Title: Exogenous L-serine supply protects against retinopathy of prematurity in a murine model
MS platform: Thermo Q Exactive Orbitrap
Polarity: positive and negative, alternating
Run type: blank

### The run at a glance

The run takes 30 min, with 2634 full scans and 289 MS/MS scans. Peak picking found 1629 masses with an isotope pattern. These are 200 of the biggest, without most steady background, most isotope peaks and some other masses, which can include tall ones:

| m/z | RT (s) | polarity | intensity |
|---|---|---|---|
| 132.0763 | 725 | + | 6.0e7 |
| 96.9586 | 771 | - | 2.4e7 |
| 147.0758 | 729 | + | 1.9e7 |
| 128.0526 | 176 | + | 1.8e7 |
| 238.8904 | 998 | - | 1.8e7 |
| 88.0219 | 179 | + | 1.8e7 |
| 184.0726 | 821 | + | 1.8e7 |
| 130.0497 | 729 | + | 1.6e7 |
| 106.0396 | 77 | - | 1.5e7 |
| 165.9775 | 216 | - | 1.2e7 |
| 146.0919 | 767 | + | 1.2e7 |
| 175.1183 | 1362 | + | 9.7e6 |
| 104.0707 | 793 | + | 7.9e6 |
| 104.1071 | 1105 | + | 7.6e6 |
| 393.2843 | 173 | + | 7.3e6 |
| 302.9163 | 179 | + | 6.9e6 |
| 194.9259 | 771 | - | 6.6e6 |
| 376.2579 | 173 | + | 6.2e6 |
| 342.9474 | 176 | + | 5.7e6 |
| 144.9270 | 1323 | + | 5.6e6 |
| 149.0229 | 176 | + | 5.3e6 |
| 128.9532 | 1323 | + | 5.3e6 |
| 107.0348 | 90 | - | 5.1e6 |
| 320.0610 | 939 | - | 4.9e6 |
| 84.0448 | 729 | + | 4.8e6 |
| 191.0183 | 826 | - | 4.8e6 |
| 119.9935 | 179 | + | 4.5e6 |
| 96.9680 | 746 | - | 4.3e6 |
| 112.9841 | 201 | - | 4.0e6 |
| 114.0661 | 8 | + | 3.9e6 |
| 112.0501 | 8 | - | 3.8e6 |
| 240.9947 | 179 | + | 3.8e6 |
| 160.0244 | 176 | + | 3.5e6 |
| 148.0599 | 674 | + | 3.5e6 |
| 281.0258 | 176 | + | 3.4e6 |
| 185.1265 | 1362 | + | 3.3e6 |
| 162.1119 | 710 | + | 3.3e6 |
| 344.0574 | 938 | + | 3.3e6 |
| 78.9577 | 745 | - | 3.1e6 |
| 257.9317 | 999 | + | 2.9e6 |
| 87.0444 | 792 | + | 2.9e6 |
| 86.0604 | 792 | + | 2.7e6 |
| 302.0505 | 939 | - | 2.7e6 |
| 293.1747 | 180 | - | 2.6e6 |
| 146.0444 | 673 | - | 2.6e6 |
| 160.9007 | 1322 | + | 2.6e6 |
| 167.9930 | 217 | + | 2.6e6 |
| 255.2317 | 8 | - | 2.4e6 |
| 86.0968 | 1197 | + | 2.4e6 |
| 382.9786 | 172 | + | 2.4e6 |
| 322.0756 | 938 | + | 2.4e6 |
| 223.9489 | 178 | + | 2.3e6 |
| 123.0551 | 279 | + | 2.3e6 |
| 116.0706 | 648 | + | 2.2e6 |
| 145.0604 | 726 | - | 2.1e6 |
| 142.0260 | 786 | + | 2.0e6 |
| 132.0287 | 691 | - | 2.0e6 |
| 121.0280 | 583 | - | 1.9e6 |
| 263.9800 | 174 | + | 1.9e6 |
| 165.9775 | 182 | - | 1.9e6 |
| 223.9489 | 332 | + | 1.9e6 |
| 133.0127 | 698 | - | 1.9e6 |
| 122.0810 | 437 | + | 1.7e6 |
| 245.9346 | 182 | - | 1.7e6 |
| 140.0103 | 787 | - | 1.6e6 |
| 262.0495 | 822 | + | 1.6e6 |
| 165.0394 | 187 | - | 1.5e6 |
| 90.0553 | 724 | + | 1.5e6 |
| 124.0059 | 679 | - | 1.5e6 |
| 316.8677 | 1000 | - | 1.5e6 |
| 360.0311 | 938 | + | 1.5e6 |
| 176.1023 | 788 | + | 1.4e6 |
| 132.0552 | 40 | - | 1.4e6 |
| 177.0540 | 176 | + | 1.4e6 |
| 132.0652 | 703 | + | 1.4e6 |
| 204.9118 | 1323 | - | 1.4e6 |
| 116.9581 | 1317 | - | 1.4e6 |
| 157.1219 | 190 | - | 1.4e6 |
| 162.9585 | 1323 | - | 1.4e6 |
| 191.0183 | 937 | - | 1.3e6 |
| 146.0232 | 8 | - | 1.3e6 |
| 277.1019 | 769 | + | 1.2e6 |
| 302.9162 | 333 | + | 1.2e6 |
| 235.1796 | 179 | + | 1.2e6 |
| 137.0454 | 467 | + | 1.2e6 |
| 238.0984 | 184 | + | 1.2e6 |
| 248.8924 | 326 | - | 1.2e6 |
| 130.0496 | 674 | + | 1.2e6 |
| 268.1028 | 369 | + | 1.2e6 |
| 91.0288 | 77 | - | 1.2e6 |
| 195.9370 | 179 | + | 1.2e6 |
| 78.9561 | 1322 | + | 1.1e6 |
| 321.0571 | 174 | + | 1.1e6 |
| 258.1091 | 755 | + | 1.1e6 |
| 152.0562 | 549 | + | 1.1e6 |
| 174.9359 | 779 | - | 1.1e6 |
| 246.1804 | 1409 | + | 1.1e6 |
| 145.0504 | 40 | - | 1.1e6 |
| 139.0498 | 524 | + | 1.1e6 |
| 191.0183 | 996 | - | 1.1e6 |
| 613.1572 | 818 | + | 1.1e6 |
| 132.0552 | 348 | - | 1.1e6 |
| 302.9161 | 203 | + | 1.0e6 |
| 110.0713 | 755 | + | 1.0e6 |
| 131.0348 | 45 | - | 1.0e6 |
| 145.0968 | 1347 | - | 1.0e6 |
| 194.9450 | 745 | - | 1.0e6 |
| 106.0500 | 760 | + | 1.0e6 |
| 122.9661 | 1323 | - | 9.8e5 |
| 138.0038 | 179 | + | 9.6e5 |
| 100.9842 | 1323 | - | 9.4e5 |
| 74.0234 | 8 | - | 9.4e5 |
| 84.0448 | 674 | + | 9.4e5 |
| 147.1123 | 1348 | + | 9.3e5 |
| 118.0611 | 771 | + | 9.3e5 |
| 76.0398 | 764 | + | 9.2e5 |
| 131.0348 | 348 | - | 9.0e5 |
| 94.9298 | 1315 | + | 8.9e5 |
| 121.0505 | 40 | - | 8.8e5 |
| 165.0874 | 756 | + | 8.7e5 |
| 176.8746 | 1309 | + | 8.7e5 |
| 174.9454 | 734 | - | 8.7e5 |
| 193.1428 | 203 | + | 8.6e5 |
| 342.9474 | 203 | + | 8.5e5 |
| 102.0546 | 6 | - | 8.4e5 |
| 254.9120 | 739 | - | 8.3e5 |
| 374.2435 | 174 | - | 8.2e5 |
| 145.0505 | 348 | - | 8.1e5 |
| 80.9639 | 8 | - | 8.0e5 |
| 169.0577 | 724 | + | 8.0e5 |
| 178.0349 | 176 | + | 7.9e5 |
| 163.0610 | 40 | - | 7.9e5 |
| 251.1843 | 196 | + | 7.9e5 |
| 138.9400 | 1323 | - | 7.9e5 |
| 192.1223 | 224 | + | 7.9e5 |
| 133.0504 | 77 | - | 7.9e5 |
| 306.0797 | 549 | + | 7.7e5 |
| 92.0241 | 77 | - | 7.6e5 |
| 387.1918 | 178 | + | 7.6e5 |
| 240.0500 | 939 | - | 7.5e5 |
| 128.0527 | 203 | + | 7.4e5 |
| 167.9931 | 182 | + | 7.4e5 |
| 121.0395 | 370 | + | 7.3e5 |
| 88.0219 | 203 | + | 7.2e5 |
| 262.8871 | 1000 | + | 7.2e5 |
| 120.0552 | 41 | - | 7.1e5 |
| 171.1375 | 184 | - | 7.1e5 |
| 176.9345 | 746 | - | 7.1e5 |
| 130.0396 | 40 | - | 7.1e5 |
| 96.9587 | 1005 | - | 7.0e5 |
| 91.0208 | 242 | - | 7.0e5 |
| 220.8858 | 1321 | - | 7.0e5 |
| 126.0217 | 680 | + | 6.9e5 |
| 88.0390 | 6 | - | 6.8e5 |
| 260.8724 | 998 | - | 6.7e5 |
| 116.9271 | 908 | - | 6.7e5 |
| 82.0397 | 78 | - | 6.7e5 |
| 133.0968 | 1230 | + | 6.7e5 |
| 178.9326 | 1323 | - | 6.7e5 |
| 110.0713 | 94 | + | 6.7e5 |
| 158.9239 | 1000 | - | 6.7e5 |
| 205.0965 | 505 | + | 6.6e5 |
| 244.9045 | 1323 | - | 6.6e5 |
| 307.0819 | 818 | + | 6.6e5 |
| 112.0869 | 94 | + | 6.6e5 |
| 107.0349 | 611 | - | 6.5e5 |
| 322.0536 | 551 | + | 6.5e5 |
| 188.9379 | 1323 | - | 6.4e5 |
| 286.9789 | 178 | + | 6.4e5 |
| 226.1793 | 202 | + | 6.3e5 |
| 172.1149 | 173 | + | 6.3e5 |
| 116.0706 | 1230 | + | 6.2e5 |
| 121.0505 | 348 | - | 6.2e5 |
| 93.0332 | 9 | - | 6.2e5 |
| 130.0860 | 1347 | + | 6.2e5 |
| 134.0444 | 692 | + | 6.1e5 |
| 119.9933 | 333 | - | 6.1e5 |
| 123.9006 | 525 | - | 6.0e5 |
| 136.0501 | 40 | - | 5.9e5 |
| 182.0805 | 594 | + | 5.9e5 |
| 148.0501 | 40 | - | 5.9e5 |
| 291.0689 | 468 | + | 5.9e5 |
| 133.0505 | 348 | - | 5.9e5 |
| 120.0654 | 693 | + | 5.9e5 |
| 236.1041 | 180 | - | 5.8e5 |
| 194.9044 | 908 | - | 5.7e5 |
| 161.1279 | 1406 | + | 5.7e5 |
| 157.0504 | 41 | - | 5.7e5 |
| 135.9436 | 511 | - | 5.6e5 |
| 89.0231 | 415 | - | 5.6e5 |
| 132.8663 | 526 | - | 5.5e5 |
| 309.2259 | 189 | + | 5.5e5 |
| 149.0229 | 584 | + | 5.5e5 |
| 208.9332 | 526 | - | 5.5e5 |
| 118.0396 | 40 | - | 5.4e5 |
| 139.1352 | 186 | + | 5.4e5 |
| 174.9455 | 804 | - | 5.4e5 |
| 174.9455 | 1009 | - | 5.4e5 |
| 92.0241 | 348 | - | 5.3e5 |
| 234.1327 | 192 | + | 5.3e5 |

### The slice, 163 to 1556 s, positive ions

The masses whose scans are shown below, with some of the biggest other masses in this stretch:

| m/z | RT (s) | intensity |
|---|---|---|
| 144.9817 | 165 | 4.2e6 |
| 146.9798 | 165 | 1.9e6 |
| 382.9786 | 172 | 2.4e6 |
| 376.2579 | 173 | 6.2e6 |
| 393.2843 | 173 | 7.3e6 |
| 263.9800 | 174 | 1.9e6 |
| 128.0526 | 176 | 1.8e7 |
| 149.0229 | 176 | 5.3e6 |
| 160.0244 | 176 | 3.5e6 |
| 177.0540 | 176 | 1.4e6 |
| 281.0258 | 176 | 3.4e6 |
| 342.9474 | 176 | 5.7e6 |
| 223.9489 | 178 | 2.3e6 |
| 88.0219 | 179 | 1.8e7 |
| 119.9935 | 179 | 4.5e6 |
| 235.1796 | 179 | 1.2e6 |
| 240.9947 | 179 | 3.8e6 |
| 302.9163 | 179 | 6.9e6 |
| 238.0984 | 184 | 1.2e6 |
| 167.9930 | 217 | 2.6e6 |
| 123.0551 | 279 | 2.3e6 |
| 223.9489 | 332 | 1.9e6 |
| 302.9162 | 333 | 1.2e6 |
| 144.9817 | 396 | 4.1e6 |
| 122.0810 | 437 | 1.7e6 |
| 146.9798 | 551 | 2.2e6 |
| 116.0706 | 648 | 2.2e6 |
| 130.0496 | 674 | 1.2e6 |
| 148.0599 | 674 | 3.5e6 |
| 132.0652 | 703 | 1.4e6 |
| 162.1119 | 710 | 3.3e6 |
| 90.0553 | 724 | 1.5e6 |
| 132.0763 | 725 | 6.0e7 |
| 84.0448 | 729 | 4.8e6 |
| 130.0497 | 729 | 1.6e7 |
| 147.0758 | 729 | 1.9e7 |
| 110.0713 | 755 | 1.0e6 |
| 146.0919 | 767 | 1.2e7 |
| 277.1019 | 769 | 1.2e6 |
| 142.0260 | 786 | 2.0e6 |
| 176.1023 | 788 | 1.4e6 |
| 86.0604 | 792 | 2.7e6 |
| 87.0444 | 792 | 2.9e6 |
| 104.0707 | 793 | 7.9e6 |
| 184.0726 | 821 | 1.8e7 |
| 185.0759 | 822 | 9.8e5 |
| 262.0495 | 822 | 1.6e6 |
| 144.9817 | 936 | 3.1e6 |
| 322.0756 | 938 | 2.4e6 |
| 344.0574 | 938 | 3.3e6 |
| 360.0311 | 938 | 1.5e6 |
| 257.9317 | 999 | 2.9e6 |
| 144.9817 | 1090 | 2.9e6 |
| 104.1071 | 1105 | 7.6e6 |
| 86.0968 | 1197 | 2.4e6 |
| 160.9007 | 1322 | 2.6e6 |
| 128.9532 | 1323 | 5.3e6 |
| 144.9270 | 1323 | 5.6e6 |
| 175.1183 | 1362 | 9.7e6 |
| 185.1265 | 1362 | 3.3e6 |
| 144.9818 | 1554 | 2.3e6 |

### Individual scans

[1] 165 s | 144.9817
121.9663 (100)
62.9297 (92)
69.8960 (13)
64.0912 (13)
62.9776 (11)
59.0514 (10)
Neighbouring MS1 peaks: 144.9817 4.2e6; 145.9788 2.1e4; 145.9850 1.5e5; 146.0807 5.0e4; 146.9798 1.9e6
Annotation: Reads as inorganic or metal-containing ion. (p = 0.65)

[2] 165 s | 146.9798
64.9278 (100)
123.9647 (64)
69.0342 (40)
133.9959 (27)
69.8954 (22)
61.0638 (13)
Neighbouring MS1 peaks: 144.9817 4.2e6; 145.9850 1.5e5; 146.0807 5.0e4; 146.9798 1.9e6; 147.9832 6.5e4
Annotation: Reads as inorganic or metal-containing ion. (p = 0.65)

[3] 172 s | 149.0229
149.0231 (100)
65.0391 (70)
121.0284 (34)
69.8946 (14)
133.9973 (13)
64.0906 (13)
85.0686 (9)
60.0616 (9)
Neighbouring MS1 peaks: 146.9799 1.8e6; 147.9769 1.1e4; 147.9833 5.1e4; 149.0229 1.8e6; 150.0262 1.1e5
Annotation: Composition C8H5O3+; not identified further. (p = 0.97).
Fragment ions: m/z 65.0391 C5H5+ loss of C3O3 | m/z 121.0284 C7H5O2+ loss of CO | m/z 149.0231 precursor

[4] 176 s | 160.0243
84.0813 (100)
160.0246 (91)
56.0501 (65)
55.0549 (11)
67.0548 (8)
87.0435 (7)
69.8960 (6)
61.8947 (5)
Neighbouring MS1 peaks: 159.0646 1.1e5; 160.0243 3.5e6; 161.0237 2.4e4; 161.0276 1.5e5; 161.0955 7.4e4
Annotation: The ion is best explained as C6H10NS2+.
Fragment ions: m/z 55.0549 C4H7+ | m/z 56.0501 C3H6N+ | m/z 67.0548 C5H7+ loss of CH3NS2 | m/z 84.0813 C5H10N+ loss of CS2 | m/z 160.0246 precursor

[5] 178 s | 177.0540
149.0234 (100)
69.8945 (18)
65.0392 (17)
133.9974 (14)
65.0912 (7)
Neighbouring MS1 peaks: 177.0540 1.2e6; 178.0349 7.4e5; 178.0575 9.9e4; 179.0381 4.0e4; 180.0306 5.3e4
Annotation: Composition C10H9O3+; not identified further. (p = 0.93).
Fragment ions: m/z 65.0392 C5H5+ | m/z 149.0234 C8H5O3+ loss of C2H4

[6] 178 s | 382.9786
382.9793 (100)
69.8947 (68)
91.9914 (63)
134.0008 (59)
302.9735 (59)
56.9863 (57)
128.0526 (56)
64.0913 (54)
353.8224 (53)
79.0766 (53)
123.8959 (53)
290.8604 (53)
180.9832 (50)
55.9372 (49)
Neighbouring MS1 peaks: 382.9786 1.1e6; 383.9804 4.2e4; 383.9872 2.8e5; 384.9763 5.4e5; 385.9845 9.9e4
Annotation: Reads as inorganic or metal-containing ion. (p = 0.65)

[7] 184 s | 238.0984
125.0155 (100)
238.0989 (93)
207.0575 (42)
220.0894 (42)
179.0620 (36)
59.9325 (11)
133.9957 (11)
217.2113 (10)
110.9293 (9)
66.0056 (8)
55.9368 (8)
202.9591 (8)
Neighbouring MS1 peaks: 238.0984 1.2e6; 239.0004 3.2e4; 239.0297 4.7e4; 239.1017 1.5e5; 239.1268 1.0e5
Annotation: Ketamine, CNC1(c2ccccc2Cl)CCCCC1=O; C13H16ClNO, [M+H]+. No standard was run. (p = 0.90). Class: Benzene and substituted derivatives.
Fragment ions: m/z 125.0155 C7H6Cl+ chlorobenzyl | m/z 179.0620 C11H12Cl+ loss of C2H5NO | m/z 207.0575 C12H12ClO+ loss of CH5N | m/z 220.0894 C13H15ClN+ loss of H2O | m/z 238.0989 precursor
Ranked candidates for C13H16ClNO [M+H]+: Ketamine, CNC1(c2ccccc2Cl)CCCCC1=O (0.90) | none of these (0.10)

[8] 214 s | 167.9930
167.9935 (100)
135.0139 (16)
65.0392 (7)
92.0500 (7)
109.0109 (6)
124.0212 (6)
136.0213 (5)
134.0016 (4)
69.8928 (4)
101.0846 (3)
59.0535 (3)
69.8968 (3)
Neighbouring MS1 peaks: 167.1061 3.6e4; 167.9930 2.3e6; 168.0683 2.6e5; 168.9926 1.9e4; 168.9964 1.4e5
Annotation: Tentative: 2-Mercaptobenzothiazole (C7H5NS2, [M+H]+), S=c1[nH]c2ccccc2s1, or a close isomer.
Fragment ions: m/z 65.0392 C5H5+ | m/z 92.0500 C6H6N+ loss of CS2 | m/z 109.0109 C6H5S+ loss of CHNS | m/z 124.0212 C6H6NS+ loss of CS | m/z 135.0139 C7H5NS+• | m/z 136.0213 C7H6NS+ loss of S | m/z 167.9935 precursor

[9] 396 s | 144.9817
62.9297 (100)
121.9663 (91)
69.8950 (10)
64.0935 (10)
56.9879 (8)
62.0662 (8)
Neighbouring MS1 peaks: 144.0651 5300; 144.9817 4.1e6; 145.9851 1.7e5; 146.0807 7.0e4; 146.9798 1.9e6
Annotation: Reads as inorganic or metal-containing ion. (p = 0.65)

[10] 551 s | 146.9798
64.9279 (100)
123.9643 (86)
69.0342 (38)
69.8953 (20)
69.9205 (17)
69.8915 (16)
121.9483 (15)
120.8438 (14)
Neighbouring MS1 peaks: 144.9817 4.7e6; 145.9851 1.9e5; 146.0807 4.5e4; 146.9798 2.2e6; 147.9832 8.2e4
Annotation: Reads as inorganic or metal-containing ion. (p = 0.65)

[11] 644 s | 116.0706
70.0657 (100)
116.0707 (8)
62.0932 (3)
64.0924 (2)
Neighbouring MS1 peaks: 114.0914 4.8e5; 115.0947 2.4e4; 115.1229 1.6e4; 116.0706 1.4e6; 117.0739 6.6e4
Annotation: Composition C5H10NO2+; not identified further. (p = 0.92). Class: Carboxylic acids and derivatives.
Fragment ions: m/z 70.0657 C4H8N+ loss of CH2O2 | m/z 116.0707 precursor
Ranked candidates for C5H9NO2 [M+H]+: Proline, O=C(O)C1CCCN1 (0.32) | none of these (0.68)

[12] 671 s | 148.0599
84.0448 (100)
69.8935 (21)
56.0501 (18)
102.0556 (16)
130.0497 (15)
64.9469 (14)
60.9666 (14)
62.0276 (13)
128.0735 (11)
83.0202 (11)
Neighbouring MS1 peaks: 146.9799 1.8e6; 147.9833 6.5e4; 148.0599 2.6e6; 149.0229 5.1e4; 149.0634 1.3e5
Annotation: Tentatively glutamic acid, NC(CCC(=O)O)C(=O)O (C5H9NO4, [M+H]+). (p = 0.67). Class: Carboxylic acids and derivatives.
Fragment ions: m/z 56.0501 C3H6N+ loss of C2H4O4 | m/z 84.0448 C4H6NO+ loss of CH2O2 + H2O | m/z 102.0556 C4H8NO2+ loss of CH2O2 | m/z 130.0497 C5H8NO3+ loss of H2O
Ranked candidates for C5H9NO4 [M+H]+: glutamic acid, NC(CCC(=O)O)C(=O)O (0.67) | none of these (0.33)

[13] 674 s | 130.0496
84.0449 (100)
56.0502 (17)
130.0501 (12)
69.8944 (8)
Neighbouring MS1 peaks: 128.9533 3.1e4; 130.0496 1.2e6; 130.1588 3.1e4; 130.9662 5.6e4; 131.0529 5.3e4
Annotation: Elutes with scan 12, and together they fit one molecule, C5H9NO4, as [M+H]+ there and [M+H-H2O]+ here. That would make the ion C5H8NO3+.
Fragment ions: m/z 56.0502 C3H6N+ loss of C2H2O3 | m/z 84.0449 C4H6NO+ loss of CH2O2 | m/z 130.0501 precursor
Ranked candidates for C5H7NO3 [M+H]+: Pyroglutamic acid, O=C1CCC(C(=O)O)N1 (0.08) | 4-Oxoproline, O=C1CNC(C(=O)O)C1 (0.05) | none of these (0.87)

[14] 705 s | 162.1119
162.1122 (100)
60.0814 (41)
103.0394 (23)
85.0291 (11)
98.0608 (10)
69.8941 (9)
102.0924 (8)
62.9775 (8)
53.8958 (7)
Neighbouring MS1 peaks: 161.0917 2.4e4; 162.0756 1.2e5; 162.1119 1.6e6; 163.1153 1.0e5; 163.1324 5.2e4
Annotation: Composition C7H16NO3+; not identified further. (p = 1.00).
Fragment ions: m/z 60.0814 C3H10N+ | m/z 85.0291 C4H5O2+ | m/z 98.0608 C5H8NO+ | m/z 102.0924 C5H12NO+ loss of C2H4O2 | m/z 103.0394 C4H7O3+ loss of C3H9N | m/z 162.1122 precursor

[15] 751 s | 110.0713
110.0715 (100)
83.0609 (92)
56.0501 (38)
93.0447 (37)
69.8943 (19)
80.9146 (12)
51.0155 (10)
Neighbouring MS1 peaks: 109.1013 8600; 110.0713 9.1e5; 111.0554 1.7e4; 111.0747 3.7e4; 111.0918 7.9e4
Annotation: C5H8N3+; most likely C5H7N3 as [M+H]+. No structure assigned. (p = 0.88).
Fragment ions: m/z 56.0501 C3H6N+ loss of C2H2N2 | m/z 83.0609 C4H7N2+ loss of HCN | m/z 93.0447 C5H5N2+ loss of NH3 | m/z 110.0715 precursor
Ranked candidates for C5H7N3 [M+H]+: 2-(1H-imidazol-5-yl)ethenamine, NC=Cc1cnc[nH]1 (0.07) | 3,4-diaminopyridine, N=c1cc[nH]cc1N (0.04) | none of these (0.89)

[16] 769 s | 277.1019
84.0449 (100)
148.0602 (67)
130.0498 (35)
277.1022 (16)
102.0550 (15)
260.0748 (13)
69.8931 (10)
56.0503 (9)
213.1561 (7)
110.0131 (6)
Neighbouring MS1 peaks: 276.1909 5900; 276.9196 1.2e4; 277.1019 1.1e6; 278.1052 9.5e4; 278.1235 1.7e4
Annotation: [M+H]+ of C10H16N2O7; a weak lead is Glu-glu, NC(CCC(=O)O)C(=O)NC(CCC(=O)O)C(=O)O or something close to it. (p = 0.68). Class: Carboxylic acids and derivatives.
Fragment ions: m/z 56.0503 C3H6N+ | m/z 84.0449 C4H6NO+ | m/z 102.0550 C4H8NO2+ | m/z 130.0498 C5H8NO3+ | m/z 148.0602 C5H10NO4+ | m/z 277.1022 precursor

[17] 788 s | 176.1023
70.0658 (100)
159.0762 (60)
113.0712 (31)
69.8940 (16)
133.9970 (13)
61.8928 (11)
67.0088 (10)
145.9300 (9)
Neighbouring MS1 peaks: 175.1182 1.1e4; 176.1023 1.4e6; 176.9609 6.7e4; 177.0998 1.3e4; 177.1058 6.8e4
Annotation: Likely Citrulline, NC(=O)NCCCC(N)C(=O)O (C6H13N3O3, [M+H]+). (p = 0.78).
Fragment ions: m/z 70.0658 C4H8N+ | m/z 113.0712 C5H9N2O+ loss of CH5NO2 | m/z 159.0762 C6H11N2O3+ loss of NH3
Ranked candidates for C6H13N3O3 [M+H]+: Citrulline, NC(=O)NCCCC(N)C(=O)O (0.78) | none of these (0.22)

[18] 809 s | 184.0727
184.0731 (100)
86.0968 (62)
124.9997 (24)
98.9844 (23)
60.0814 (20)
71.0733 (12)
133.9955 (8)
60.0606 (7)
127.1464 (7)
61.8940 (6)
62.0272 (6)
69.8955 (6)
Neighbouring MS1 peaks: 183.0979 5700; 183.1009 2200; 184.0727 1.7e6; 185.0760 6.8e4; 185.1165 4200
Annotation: Composition C5H15NO4P+; not identified further. (p = 1.00).
Fragment ions: m/z 60.0814 C3H10N+ | m/z 86.0968 C5H12N+ loss of H3PO4 | m/z 98.9844 H4O4P+ loss of C5H11N | m/z 124.9997 C2H6O4P+ loss of C3H9N | m/z 184.0731 precursor

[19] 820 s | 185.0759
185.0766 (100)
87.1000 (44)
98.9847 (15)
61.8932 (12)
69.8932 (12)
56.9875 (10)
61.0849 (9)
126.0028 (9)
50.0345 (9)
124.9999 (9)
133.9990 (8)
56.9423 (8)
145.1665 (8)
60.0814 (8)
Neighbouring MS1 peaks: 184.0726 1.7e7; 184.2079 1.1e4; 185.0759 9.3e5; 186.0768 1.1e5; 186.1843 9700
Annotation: Composition C5H15NO4P+; not identified further. What was isolated is the M+1 isotope of that ion.

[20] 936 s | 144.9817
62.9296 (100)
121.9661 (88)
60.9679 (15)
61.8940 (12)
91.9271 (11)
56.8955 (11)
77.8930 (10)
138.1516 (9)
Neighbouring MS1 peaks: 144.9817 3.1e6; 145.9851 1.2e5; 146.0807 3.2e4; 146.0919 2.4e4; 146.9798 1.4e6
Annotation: Reads as inorganic or metal-containing ion. (p = 0.65)

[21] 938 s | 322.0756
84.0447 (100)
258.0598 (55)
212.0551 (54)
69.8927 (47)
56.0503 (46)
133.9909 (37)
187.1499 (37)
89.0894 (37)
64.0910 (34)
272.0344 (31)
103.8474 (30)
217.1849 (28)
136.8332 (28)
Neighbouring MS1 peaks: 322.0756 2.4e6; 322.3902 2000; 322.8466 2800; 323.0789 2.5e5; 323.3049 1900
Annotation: Best ion formula, uncertain: C11H16NO10+. Some main peaks are unassigned, so the spectrum may be mixed.

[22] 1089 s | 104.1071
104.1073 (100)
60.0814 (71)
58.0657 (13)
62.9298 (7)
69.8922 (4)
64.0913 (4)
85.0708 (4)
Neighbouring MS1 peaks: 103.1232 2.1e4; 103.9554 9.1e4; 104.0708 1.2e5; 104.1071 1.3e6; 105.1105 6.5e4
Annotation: [M]+ of C5H14NO; a weak lead is Choline, C[N+](C)(C)CCO or something close to it. (p = 0.61). Class: Organonitrogen compounds.
Fragment ions: m/z 58.0657 C3H8N+ loss of C2H6O | m/z 60.0814 C3H10N+ loss of C2H4O | m/z 104.1073 precursor
Ranked candidates for C5H14NO [M]+: Choline, C[N+](C)(C)CCO (0.46) | none of these (0.54)

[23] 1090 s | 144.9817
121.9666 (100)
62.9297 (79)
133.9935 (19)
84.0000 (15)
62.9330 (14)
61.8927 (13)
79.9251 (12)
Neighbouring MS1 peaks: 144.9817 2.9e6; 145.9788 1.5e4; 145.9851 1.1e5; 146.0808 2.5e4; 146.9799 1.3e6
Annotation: Reads as inorganic or metal-containing ion. (p = 0.65)

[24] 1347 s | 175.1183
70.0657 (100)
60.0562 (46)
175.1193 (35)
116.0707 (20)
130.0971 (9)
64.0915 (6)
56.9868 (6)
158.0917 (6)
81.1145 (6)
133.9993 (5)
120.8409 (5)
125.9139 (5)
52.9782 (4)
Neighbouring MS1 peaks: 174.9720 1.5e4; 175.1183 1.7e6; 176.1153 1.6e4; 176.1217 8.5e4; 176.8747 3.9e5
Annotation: Level 2: Arginine | C6H14N4O2 | [M+H]+ | N=C(N)NCCCC(N)C(=O)O. Belongs to Organic acids and derivatives / Carboxylic acids and derivatives.
Fragment ions: m/z 70.0657 C4H8N+ | m/z 116.0707 C5H10NO2+ loss of CH5N3 | m/z 130.0971 C5H12N3O+ loss of CH3NO | m/z 158.0917 C6H12N3O2+ loss of NH3 | m/z 175.1193 precursor

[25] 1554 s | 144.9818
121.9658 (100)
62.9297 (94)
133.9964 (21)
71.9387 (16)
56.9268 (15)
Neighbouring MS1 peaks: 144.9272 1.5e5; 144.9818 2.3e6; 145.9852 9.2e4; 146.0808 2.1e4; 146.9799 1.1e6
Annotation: Reads as inorganic or metal-containing ion. (p = 0.65)

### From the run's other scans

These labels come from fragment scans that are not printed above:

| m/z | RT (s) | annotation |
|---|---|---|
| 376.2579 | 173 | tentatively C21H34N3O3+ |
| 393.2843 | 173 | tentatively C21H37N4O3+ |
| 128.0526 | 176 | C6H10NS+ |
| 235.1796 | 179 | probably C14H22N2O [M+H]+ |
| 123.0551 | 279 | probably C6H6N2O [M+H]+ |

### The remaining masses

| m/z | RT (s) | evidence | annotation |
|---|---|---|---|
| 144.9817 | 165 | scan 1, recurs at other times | probably an inorganic or metal-containing ion (perhaps background, or a peak's tail) |
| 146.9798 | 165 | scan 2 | probably an inorganic or metal-containing ion |
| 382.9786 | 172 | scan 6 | probably an inorganic or metal-containing ion |
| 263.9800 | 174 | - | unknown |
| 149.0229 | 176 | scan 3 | C8H5O3+ |
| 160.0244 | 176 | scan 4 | C6H10NS2+ |
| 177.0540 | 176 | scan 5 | C10H9O3+ |
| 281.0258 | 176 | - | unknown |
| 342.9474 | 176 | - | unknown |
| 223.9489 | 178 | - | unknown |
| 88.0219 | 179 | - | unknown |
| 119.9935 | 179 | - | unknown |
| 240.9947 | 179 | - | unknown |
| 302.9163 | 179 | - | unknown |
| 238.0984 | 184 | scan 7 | Ketamine, C13H16ClNO [M+H]+ |
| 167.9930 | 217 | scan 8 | tentatively 2-Mercaptobenzothiazole or an isomer, C7H5NS2 [M+H]+, usually a lab contaminant |
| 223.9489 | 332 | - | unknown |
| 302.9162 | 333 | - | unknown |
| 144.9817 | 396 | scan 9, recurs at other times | probably an inorganic or metal-containing ion (perhaps background, or a peak's tail) |
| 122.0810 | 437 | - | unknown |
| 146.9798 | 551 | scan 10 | probably an inorganic or metal-containing ion |
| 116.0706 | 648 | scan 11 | C5H10NO2+ |
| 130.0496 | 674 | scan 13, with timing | probably [M+H-H2O]+ of the molecule that gives 148.0599 (tentatively glutamic acid) |
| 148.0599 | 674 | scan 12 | tentatively glutamic acid, C5H9NO4 [M+H]+ |
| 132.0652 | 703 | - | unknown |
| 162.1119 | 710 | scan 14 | C7H16NO3+ |
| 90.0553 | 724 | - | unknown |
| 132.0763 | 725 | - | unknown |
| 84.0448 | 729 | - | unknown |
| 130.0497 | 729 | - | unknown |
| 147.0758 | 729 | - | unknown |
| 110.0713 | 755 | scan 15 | probably C5H7N3 [M+H]+ |
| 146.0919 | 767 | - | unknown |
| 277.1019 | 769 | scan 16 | tentatively Glu-glu or an isomer, C10H16N2O7 [M+H]+ |
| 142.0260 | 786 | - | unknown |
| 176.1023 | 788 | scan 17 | likely Citrulline, C6H13N3O3 [M+H]+ |
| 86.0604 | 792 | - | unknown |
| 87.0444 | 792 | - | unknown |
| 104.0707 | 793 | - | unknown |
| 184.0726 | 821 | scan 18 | C5H15NO4P+ |
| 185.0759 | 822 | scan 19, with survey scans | probably an isotope peak of 184.0726 |
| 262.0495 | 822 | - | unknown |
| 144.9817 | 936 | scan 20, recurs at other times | probably an inorganic or metal-containing ion (perhaps background, or a peak's tail) |
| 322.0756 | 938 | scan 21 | tentatively C11H16NO10+ (the spectrum may be mixed), which with 344.0574 and 360.0311 fits [M+H]+ of C11H15NO10 |
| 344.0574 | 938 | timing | probably [M+Na]+ of the molecule that gives 322.0756 (tentatively C11H15NO10) |
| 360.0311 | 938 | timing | probably [M+K]+ of the molecule that gives 322.0756 (tentatively C11H15NO10) |
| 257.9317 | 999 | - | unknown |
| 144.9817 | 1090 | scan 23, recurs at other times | probably an inorganic or metal-containing ion (perhaps background, or a peak's tail) |
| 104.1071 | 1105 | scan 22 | tentatively Choline or an isomer, C5H14NO [M]+ |
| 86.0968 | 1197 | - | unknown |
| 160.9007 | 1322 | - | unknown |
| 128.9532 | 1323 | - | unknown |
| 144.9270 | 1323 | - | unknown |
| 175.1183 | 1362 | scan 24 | putatively Arginine, C6H14N4O2 [M+H]+ |
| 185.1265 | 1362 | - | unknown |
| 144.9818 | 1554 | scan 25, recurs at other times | probably an inorganic or metal-containing ion (perhaps background, or a peak's tail) |

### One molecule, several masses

- At 674 s, 2 masses probably come from one molecule, tentatively glutamic acid (C5H9NO4): 148.0599 [M+H]+ and 130.0496 [M+H-H2O]+.
- At 938 s, 3 masses probably come from one molecule, C11H15NO10: 322.0756 [M+H]+, 344.0574 [M+Na]+ and 360.0311 [M+K]+.